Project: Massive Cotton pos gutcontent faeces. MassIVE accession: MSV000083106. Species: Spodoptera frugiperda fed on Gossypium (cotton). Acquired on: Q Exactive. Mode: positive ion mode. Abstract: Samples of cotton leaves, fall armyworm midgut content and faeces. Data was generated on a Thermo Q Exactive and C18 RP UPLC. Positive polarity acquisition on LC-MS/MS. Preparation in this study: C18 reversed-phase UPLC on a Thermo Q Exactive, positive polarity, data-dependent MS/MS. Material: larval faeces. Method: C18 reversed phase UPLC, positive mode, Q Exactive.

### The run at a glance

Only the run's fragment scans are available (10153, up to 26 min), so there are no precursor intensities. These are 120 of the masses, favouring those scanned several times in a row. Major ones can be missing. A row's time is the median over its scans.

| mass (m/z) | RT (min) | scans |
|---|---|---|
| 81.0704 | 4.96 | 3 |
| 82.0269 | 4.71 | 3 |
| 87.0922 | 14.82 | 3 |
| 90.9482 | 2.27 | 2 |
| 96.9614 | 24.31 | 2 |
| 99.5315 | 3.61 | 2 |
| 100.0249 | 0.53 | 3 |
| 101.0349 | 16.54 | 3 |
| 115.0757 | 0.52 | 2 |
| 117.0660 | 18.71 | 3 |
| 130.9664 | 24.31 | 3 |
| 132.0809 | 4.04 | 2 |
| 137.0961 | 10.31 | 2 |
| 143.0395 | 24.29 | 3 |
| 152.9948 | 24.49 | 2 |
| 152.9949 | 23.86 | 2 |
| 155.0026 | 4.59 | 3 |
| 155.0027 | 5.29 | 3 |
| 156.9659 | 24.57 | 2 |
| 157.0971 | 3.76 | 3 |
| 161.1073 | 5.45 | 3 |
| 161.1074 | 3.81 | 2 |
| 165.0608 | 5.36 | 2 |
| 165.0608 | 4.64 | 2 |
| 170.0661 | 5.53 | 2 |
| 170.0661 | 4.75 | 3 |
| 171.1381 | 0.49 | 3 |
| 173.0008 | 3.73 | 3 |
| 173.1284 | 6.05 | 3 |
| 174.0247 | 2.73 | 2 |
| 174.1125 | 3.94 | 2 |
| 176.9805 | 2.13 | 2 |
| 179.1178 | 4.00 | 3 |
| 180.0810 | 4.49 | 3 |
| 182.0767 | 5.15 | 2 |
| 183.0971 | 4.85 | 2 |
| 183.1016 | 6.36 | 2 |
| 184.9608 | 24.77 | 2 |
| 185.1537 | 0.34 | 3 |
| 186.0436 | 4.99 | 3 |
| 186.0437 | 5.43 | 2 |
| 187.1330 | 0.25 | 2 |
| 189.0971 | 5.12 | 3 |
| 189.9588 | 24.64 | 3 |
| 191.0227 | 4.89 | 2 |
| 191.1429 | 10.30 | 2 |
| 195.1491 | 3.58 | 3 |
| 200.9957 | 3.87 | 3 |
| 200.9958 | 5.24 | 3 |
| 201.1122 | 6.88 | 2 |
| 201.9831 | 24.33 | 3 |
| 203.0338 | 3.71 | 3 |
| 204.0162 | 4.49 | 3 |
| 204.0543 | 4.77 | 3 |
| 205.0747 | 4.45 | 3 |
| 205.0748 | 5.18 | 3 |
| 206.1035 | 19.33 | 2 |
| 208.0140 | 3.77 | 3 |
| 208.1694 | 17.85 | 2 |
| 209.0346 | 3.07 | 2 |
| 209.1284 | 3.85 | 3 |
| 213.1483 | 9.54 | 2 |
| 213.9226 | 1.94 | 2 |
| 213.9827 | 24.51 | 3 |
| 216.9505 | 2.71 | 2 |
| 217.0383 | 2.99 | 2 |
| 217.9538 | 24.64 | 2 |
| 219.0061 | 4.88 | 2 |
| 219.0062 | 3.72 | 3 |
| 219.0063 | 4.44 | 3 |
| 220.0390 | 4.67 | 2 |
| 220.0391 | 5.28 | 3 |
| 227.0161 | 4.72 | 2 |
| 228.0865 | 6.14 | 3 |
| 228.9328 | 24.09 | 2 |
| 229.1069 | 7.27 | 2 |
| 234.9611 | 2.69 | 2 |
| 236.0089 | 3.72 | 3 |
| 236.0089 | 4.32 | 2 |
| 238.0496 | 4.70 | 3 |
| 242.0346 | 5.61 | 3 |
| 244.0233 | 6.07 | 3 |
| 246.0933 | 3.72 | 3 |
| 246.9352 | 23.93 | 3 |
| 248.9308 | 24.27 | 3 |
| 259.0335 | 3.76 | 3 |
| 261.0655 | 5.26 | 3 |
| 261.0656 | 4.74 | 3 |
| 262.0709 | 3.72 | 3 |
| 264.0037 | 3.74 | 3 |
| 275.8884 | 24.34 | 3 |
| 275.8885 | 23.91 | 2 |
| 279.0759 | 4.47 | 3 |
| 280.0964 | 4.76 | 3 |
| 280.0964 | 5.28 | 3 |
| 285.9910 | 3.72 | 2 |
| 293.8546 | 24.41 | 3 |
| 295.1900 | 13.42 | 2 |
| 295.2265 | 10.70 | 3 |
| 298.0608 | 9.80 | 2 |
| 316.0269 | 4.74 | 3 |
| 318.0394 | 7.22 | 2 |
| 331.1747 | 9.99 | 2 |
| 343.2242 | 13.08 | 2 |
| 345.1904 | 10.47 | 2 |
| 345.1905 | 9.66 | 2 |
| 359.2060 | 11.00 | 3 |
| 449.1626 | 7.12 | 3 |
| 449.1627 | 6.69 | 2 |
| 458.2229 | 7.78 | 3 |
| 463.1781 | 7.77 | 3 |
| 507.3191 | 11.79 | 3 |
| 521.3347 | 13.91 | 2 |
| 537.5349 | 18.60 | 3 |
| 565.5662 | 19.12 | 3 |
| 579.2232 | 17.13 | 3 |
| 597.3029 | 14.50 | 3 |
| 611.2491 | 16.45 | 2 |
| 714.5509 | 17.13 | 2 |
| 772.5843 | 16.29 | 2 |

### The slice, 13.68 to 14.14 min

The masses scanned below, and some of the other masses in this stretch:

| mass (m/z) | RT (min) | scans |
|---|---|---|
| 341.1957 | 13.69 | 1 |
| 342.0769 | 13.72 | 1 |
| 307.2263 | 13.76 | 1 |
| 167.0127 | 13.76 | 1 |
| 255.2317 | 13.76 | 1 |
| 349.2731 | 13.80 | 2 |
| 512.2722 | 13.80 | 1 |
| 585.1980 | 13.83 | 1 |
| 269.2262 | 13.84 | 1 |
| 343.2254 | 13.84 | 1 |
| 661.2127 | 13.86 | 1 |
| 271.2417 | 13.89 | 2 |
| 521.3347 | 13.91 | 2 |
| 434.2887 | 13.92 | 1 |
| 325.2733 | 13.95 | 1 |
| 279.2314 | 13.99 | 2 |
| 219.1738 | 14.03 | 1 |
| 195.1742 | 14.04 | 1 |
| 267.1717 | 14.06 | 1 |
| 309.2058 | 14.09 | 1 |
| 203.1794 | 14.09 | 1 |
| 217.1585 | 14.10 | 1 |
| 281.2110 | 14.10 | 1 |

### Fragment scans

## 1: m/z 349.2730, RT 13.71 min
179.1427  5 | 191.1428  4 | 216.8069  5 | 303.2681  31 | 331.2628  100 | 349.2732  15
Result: C22H37O3+; most likely C22H36O3 as [M+H]+. No structure assigned.

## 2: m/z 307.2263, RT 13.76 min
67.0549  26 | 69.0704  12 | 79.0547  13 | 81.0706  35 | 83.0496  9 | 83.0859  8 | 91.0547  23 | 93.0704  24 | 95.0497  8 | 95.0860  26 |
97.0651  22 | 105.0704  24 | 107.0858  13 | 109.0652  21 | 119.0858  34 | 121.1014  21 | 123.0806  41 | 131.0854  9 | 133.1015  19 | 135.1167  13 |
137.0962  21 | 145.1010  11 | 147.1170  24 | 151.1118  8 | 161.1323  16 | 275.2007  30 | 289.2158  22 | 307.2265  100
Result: Composition C19H31O3+; not identified further. Estimated probability 1.00.
Peaks: 67.0549 C5H7+; 69.0704 C5H9+; 79.0547 C6H7+; 81.0706 C6H9+; 83.0496 C5H7O+; 83.0859 C6H11+; 91.0547 C7H7+; 93.0704 C7H9+; 95.0497 C6H7O+; 95.0860 C7H11+; 97.0651 C6H9O+; 105.0704 C8H9+; 107.0858 C8H11+; 109.0652 C7H9O+; 119.0858 C9H11+; 121.1014 C9H13+; 123.0806 C8H11O+; 131.0854 C10H11+; 133.1015 C10H13+; 135.1167 C10H15+; 137.0962 C9H13O+; 145.1010 C11H13+; 147.1170 C11H15+; 151.1118 C10H15O+; 161.1323 C12H17+; 275.2007 C18H27O2+ loss of CH4O; 307.2265 C19H31O3+ (precursor)

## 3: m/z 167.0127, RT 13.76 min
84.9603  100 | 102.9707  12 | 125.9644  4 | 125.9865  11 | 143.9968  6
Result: Likely inorganic or metal-containing ion. Estimated probability 0.80.

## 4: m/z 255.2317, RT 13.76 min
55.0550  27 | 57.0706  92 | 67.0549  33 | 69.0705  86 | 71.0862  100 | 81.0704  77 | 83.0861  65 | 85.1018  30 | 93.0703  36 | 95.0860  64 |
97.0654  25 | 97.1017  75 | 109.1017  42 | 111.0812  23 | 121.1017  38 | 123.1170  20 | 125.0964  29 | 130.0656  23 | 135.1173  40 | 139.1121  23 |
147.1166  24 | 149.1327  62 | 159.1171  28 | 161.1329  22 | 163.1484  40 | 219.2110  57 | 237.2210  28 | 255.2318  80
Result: Composition C16H31O2+; not identified further. Estimated probability 1.00. Likely class: Fatty Acyls.
Peaks: 55.0550 C4H7+; 57.0706 C4H9+; 67.0549 C5H7+; 69.0705 C5H9+; 71.0862 C5H11+; 81.0704 C6H9+; 83.0861 C6H11+; 85.1018 C6H13+; 93.0703 C7H9+; 95.0860 C7H11+; 97.0654 C6H9O+; 97.1017 C7H13+; 109.1017 C8H13+; 111.0812 C7H11O+; 121.1017 C9H13+; 123.1170 C9H15+; 125.0964 C8H13O+; 135.1173 C10H15+; 139.1121 C9H15O+; 219.2110 C16H27+ loss of 2 H2O; 237.2210 C16H29O+ loss of H2O; 255.2318 C16H31O2+ (precursor)

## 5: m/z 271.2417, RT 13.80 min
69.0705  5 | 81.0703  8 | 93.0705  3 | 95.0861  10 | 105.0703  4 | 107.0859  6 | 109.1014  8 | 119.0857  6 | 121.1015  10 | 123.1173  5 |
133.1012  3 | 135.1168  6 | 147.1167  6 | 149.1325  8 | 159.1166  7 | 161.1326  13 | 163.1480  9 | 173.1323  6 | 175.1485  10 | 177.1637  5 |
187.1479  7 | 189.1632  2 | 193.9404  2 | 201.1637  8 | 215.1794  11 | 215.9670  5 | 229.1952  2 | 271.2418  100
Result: Composition C20H31+; not identified further. Estimated probability 1.00.
Peaks: 69.0705 C5H9+; 81.0703 C6H9+; 93.0705 C7H9+; 95.0861 C7H11+; 105.0703 C8H9+; 107.0859 C8H11+; 109.1014 C8H13+; 119.0857 C9H11+; 121.1015 C9H13+; 123.1173 C9H15+; 133.1012 C10H13+; 135.1168 C10H15+; 147.1167 C11H15+; 149.1325 C11H17+; 159.1166 C12H15+; 161.1326 C12H17+; 163.1480 C12H19+; 173.1323 C13H17+ loss of C7H14; 175.1485 C13H19+ loss of C7H12; 177.1637 C13H21+ loss of C7H10; 187.1479 C14H19+ loss of C6H12; 201.1637 C15H21+ loss of C5H10; 215.1794 C16H23+ loss of C4H8; 229.1952 C17H25+ loss of C3H6; 271.2418 C20H31+ (precursor)

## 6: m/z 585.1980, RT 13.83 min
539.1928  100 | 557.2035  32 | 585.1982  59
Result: Tentative formulas, best first: C30H33O12+ 0.47; C31H29N4O8+ 0.09.

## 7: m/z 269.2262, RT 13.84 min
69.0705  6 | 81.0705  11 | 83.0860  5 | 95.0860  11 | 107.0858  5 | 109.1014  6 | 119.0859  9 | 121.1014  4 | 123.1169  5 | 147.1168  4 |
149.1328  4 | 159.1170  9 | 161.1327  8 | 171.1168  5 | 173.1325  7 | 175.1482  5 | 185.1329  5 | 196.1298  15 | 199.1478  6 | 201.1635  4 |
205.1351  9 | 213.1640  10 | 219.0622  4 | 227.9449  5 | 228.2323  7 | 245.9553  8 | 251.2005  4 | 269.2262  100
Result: Composition C20H29+; not identified further. Estimated probability 1.00.
Peaks: 69.0705 C5H9+; 81.0705 C6H9+; 83.0860 C6H11+; 95.0860 C7H11+; 107.0858 C8H11+; 109.1014 C8H13+; 119.0859 C9H11+; 121.1014 C9H13+; 123.1169 C9H15+; 147.1168 C11H15+; 149.1328 C11H17+; 159.1170 C12H15+; 161.1327 C12H17+; 171.1168 C13H15+ loss of C7H14; 173.1325 C13H17+ loss of C7H12; 175.1482 C13H19+ loss of C7H10; 185.1329 C14H17+ loss of C6H12; 199.1478 C15H19+ loss of C5H10; 201.1635 C15H21+ loss of C5H8; 213.1640 C16H21+ loss of C4H8; 269.2262 C20H29+ (precursor)

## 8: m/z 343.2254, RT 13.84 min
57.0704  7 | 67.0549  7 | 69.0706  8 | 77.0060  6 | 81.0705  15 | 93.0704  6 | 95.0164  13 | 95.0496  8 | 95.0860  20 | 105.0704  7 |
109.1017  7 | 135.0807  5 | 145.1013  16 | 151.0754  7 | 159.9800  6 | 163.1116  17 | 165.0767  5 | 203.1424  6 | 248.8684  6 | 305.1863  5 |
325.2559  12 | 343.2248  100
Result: Fragments with one fitting formula: 145.1013 C11H13+, 135.0807 C9H11O+, 109.1017 C8H13+, 105.0704 C8H9+, 95.0860 C7H11+, 95.0496 C6H7O+, 93.0704 C7H9+, 81.0705 C6H9+, 69.0706 C5H9+, 67.0549 C5H7+, 57.0704 C4H9+.

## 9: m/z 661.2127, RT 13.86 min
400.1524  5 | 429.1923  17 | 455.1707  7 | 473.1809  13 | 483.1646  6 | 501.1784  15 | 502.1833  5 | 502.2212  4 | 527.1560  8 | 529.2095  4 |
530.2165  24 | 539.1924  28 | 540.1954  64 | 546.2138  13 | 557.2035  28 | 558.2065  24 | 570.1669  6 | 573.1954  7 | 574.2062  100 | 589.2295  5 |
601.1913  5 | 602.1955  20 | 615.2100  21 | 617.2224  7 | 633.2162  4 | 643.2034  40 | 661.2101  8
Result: Precursor loses H2O to 643.2034, CH2O2 to 615.2100.

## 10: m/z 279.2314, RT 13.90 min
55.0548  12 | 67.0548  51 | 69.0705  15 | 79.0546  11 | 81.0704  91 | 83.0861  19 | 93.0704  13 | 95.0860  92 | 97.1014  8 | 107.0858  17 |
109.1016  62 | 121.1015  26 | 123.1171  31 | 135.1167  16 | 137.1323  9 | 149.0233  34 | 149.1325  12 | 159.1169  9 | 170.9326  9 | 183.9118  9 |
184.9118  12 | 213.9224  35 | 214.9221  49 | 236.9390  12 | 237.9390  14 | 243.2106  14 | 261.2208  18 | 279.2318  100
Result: Composition C18H31O2+; not identified further. Estimated probability 1.00.
Peaks: 55.0548 C4H7+; 67.0548 C5H7+; 69.0705 C5H9+; 79.0546 C6H7+; 81.0704 C6H9+; 83.0861 C6H11+; 93.0704 C7H9+; 95.0860 C7H11+; 97.1014 C7H13+; 107.0858 C8H11+; 109.1016 C8H13+; 121.1015 C9H13+; 123.1171 C9H15+; 135.1167 C10H15+; 137.1323 C10H17+; 149.1325 C11H17+; 243.2106 C18H27+ loss of 2 H2O; 279.2318 C18H31O2+ (precursor)

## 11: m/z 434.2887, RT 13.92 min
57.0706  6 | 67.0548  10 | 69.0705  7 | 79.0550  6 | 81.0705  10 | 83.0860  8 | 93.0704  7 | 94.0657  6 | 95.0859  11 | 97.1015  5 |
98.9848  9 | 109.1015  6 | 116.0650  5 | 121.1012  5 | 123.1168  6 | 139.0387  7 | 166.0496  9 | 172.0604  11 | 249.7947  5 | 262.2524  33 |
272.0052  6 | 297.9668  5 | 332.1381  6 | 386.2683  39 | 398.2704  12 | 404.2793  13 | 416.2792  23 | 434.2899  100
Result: Precursor loses H2O to 416.2792, CH2O to 404.2793. Fragments with one fitting formula: 123.1168 C9H15+, 121.1012 C9H13+, 109.1015 C8H13+, 97.1015 C7H13+, 95.0859 C7H11+, 94.0657 C6H8N+, 93.0704 C7H9+, 83.0860 C6H11+, 81.0705 C6H9+, 79.0550 C6H7+, 69.0705 C5H9+, 67.0548 C5H7+, 57.0706 C4H9+.

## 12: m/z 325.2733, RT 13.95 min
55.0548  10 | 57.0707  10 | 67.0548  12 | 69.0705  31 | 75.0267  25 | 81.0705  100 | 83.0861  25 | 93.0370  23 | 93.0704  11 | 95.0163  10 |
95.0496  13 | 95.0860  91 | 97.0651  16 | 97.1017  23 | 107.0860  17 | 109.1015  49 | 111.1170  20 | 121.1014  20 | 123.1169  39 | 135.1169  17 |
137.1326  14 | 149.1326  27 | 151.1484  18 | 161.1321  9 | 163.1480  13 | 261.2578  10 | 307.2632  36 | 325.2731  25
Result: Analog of FA 16:1; mass difference +70.0419, +C4H6O. That gives C20H36O3 ([M+H]+). The scaffold is a hypothesis.
Peaks: 55.0548 C4H7+; 57.0707 C4H9+; 67.0548 C5H7+; 69.0705 C5H9+; 81.0705 C6H9+; 83.0861 C6H11+; 93.0704 C7H9+; 95.0860 C7H11+; 97.0651 C6H9O+; 97.1017 C7H13+; 107.0860 C8H11+; 109.1015 C8H13+; 111.1170 C8H15+; 121.1014 C9H13+; 123.1169 C9H15+; 135.1169 C10H15+; 137.1326 C10H17+; 149.1326 C11H17+; 151.1484 C11H19+; 163.1480 C12H19+; 307.2632 C20H35O2+ loss of H2O; 325.2731 C20H37O3+ (precursor)

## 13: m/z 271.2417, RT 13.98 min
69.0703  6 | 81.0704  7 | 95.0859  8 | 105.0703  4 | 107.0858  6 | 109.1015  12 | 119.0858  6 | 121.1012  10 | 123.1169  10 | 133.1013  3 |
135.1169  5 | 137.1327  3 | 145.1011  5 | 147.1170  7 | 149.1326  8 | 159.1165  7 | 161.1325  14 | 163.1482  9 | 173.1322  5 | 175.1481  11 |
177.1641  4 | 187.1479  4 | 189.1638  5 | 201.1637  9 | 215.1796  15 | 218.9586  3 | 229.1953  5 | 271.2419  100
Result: Composition C20H31+; not identified further. Estimated probability 1.00.
Peaks: 69.0703 C5H9+; 81.0704 C6H9+; 95.0859 C7H11+; 105.0703 C8H9+; 107.0858 C8H11+; 109.1015 C8H13+; 119.0858 C9H11+; 121.1012 C9H13+; 123.1169 C9H15+; 133.1013 C10H13+; 135.1169 C10H15+; 137.1327 C10H17+; 145.1011 C11H13+; 147.1170 C11H15+; 149.1326 C11H17+; 159.1165 C12H15+; 161.1325 C12H17+; 163.1482 C12H19+; 173.1322 C13H17+ loss of C7H14; 175.1481 C13H19+ loss of C7H12; 177.1641 C13H21+ loss of C7H10; 187.1479 C14H19+ loss of C6H12; 189.1638 C14H21+ loss of C6H10; 201.1637 C15H21+ loss of C5H10; 215.1796 C16H23+ loss of C4H8; 229.1953 C17H25+ loss of C3H6; 271.2419 C20H31+ (precursor)

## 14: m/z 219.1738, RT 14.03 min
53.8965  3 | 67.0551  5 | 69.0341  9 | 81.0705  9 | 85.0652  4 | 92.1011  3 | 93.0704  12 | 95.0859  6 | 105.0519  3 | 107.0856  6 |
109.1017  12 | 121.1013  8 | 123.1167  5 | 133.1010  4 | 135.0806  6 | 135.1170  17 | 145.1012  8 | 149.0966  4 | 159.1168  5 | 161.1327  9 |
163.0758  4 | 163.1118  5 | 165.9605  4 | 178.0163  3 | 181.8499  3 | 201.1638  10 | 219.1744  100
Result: Composition C15H23O+; not identified further. Estimated probability 1.00.
Possible structures for C15H22O [M+H]+ (probability): Nootkatone, C=C(C)C1CCC2=CC(=O)CC(C)C2(C)C1 0.17; CC1=CCCC(C)(C)C1C=CC(=O)C1CC1 0.06; none of these 0.77
Peaks: 67.0551 C5H7+; 69.0341 C4H5O+; 81.0705 C6H9+; 85.0652 C5H9O+; 93.0704 C7H9+; 95.0859 C7H11+; 107.0856 C8H11+; 109.1017 C8H13+; 121.1013 C9H13+ loss of C6H10O; 123.1167 C9H15+ loss of C6H8O; 133.1010 C10H13+ loss of C5H10O; 135.0806 C9H11O+ loss of C6H12; 135.1170 C10H15+ loss of C5H8O; 145.1012 C11H13+ loss of C4H10O; 149.0966 C10H13O+ loss of C5H10; 159.1168 C12H15+ loss of C3H8O; 161.1327 C12H17+ loss of C3H6O; 163.1118 C11H15O+ loss of C4H8; 201.1638 C15H21+ loss of H2O; 219.1744 C15H23O+ (precursor)

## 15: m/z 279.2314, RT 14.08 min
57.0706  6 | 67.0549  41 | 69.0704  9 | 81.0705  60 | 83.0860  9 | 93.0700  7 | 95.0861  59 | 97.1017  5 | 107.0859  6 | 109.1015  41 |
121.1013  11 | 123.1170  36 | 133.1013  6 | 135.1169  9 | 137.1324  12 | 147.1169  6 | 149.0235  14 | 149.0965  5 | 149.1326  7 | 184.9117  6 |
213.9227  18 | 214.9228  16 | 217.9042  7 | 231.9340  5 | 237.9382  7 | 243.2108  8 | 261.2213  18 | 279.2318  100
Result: Composition C18H31O2+; not identified further. Estimated probability 1.00. Likely class: Fatty Acyls.
Peaks: 57.0706 C4H9+; 67.0549 C5H7+; 69.0704 C5H9+; 81.0705 C6H9+; 83.0860 C6H11+; 93.0700 C7H9+; 95.0861 C7H11+; 97.1017 C7H13+; 107.0859 C8H11+; 109.1015 C8H13+; 121.1013 C9H13+; 123.1170 C9H15+; 133.1013 C10H13+; 135.1169 C10H15+; 137.1324 C10H17+; 147.1169 C11H15+; 149.0965 C10H13O+; 149.1326 C11H17+; 243.2108 C18H27+ loss of 2 H2O; 261.2213 C18H29O+ loss of H2O; 279.2318 C18H31O2+ (precursor)

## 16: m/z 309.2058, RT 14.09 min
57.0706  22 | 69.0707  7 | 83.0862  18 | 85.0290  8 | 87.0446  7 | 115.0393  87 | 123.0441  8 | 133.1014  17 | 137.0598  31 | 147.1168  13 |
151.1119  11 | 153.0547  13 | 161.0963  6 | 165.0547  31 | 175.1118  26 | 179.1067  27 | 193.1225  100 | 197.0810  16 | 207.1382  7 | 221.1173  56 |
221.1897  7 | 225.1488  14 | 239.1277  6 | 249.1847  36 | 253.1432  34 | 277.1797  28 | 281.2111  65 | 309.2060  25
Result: Composition C18H29O4+; not identified further. Estimated probability 1.00.
Peaks: 57.0706 C4H9+; 69.0707 C5H9+; 83.0862 C6H11+; 85.0290 C4H5O2+; 87.0446 C4H7O2+; 115.0393 C5H7O3+; 123.0441 C7H7O2+; 133.1014 C10H13+; 137.0598 C8H9O2+; 147.1168 C11H15+; 151.1119 C10H15O+; 153.0547 C8H9O3+; 161.0963 C11H13O+; 165.0547 C9H9O3+; 175.1118 C12H15O+; 179.1067 C11H15O2+; 193.1225 C12H17O2+; 197.0810 C10H13O4+; 207.1382 C13H19O2+; 221.1173 C13H17O3+ loss of C5H12O; 221.1897 C15H25O+ loss of C3H4O3; 225.1488 C13H21O3+ loss of C5H8O; 239.1277 C13H19O4+ loss of C5H10; 249.1847 C16H25O2+ loss of C2H4O2; 253.1432 C14H21O4+ loss of C4H8; 277.1797 C17H25O3+ loss of CH4O; 281.2111 C17H29O3+ loss of CO; 309.2060 C18H29O4+ (precursor)

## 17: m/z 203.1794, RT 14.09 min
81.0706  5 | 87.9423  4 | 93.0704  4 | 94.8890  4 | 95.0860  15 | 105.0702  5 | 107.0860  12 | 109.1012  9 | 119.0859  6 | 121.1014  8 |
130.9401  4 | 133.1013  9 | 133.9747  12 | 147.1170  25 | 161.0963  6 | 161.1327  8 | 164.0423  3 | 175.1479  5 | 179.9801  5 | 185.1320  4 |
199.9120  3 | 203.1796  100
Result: Composition C15H23+; not identified further. Estimated probability 1.00.
Peaks: 81.0706 C6H9+; 93.0704 C7H9+; 95.0860 C7H11+; 105.0702 C8H9+ loss of C7H14; 107.0860 C8H11+ loss of C7H12; 109.1012 C8H13+ loss of C7H10; 119.0859 C9H11+ loss of C6H12; 121.1014 C9H13+ loss of C6H10; 133.1013 C10H13+ loss of C5H10; 147.1170 C11H15+ loss of C4H8; 161.1327 C12H17+ loss of C3H6; 175.1479 C13H19+ loss of C2H4; 203.1796 C15H23+ (precursor)

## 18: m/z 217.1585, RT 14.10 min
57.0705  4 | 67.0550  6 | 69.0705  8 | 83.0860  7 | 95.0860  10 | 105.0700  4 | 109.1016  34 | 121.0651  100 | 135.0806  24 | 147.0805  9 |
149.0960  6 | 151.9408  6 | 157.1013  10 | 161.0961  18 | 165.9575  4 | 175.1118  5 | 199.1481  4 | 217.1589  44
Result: Composition C15H21O+; not identified further. Estimated probability 1.00.
Peaks: 57.0705 C4H9+; 67.0550 C5H7+; 69.0705 C5H9+; 83.0860 C6H11+; 95.0860 C7H11+; 105.0700 C8H9+; 109.1016 C8H13+; 121.0651 C8H9O+ loss of C7H12; 135.0806 C9H11O+ loss of C6H10; 147.0805 C10H11O+ loss of C5H10; 149.0960 C10H13O+ loss of C5H8; 157.1013 C12H13+ loss of C3H8O; 161.0961 C11H13O+ loss of C4H8; 175.1118 C12H15O+ loss of C3H6; 199.1481 C15H19+ loss of H2O; 217.1589 C15H21O+ (precursor)

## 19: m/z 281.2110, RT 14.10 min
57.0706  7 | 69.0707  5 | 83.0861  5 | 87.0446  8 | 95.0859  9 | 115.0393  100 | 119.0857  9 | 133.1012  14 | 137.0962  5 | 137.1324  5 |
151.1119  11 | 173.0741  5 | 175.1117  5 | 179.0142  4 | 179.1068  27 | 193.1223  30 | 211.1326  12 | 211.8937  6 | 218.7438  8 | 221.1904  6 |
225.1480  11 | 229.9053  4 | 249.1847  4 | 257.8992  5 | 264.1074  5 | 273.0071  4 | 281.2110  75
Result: Composition C17H29O3+; not identified further. Estimated probability 0.96.
Peaks: 57.0706 C4H9+; 69.0707 C5H9+; 83.0861 C6H11+; 87.0446 C4H7O2+; 95.0859 C7H11+; 115.0393 C5H7O3+; 119.0857 C9H11+; 133.1012 C10H13+; 137.0962 C9H13O+; 137.1324 C10H17+; 151.1119 C10H15O+; 179.1068 C11H15O2+; 193.1223 C12H17O2+ loss of C5H12O; 211.1326 C12H19O3+ loss of C5H10; 221.1904 C15H25O+ loss of C2H4O2; 249.1847 C16H25O2+ loss of CH4O; 281.2110 C17H29O3+ (precursor)

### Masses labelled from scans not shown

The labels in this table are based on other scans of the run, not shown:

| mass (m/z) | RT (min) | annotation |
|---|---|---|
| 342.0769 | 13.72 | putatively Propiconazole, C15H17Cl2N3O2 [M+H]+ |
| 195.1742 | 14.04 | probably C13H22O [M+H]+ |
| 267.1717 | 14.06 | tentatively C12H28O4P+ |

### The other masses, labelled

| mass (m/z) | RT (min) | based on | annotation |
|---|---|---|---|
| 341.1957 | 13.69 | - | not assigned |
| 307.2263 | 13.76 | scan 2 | C19H31O3+ |
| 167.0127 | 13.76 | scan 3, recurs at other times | probably an inorganic or metal-containing ion (perhaps background, or a peak's tail) |
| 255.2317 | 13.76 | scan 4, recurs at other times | C16H31O2+ (perhaps background, or a peak's tail) |
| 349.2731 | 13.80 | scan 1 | probably C22H36O3 [M+H]+ |
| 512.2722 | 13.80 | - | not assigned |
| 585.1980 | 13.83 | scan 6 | not assigned |
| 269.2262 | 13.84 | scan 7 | C20H29+ |
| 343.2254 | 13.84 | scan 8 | not assigned |
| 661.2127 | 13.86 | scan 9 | not assigned |
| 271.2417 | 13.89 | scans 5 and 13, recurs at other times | C20H31+ (perhaps background, or a peak's tail) |
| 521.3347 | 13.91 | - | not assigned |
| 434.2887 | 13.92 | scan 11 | not assigned |
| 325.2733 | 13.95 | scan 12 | probably C20H36O3 [M+H]+ |
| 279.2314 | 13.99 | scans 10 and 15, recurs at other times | C18H31O2+ (perhaps background, or a peak's tail) |
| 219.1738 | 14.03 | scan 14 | C15H23O+ |
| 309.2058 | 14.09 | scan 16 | C18H29O4+ |
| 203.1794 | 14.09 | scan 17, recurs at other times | C15H23+ (perhaps background, or a peak's tail) |
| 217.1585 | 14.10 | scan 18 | C15H21O+ |
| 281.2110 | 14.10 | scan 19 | C17H29O3+ |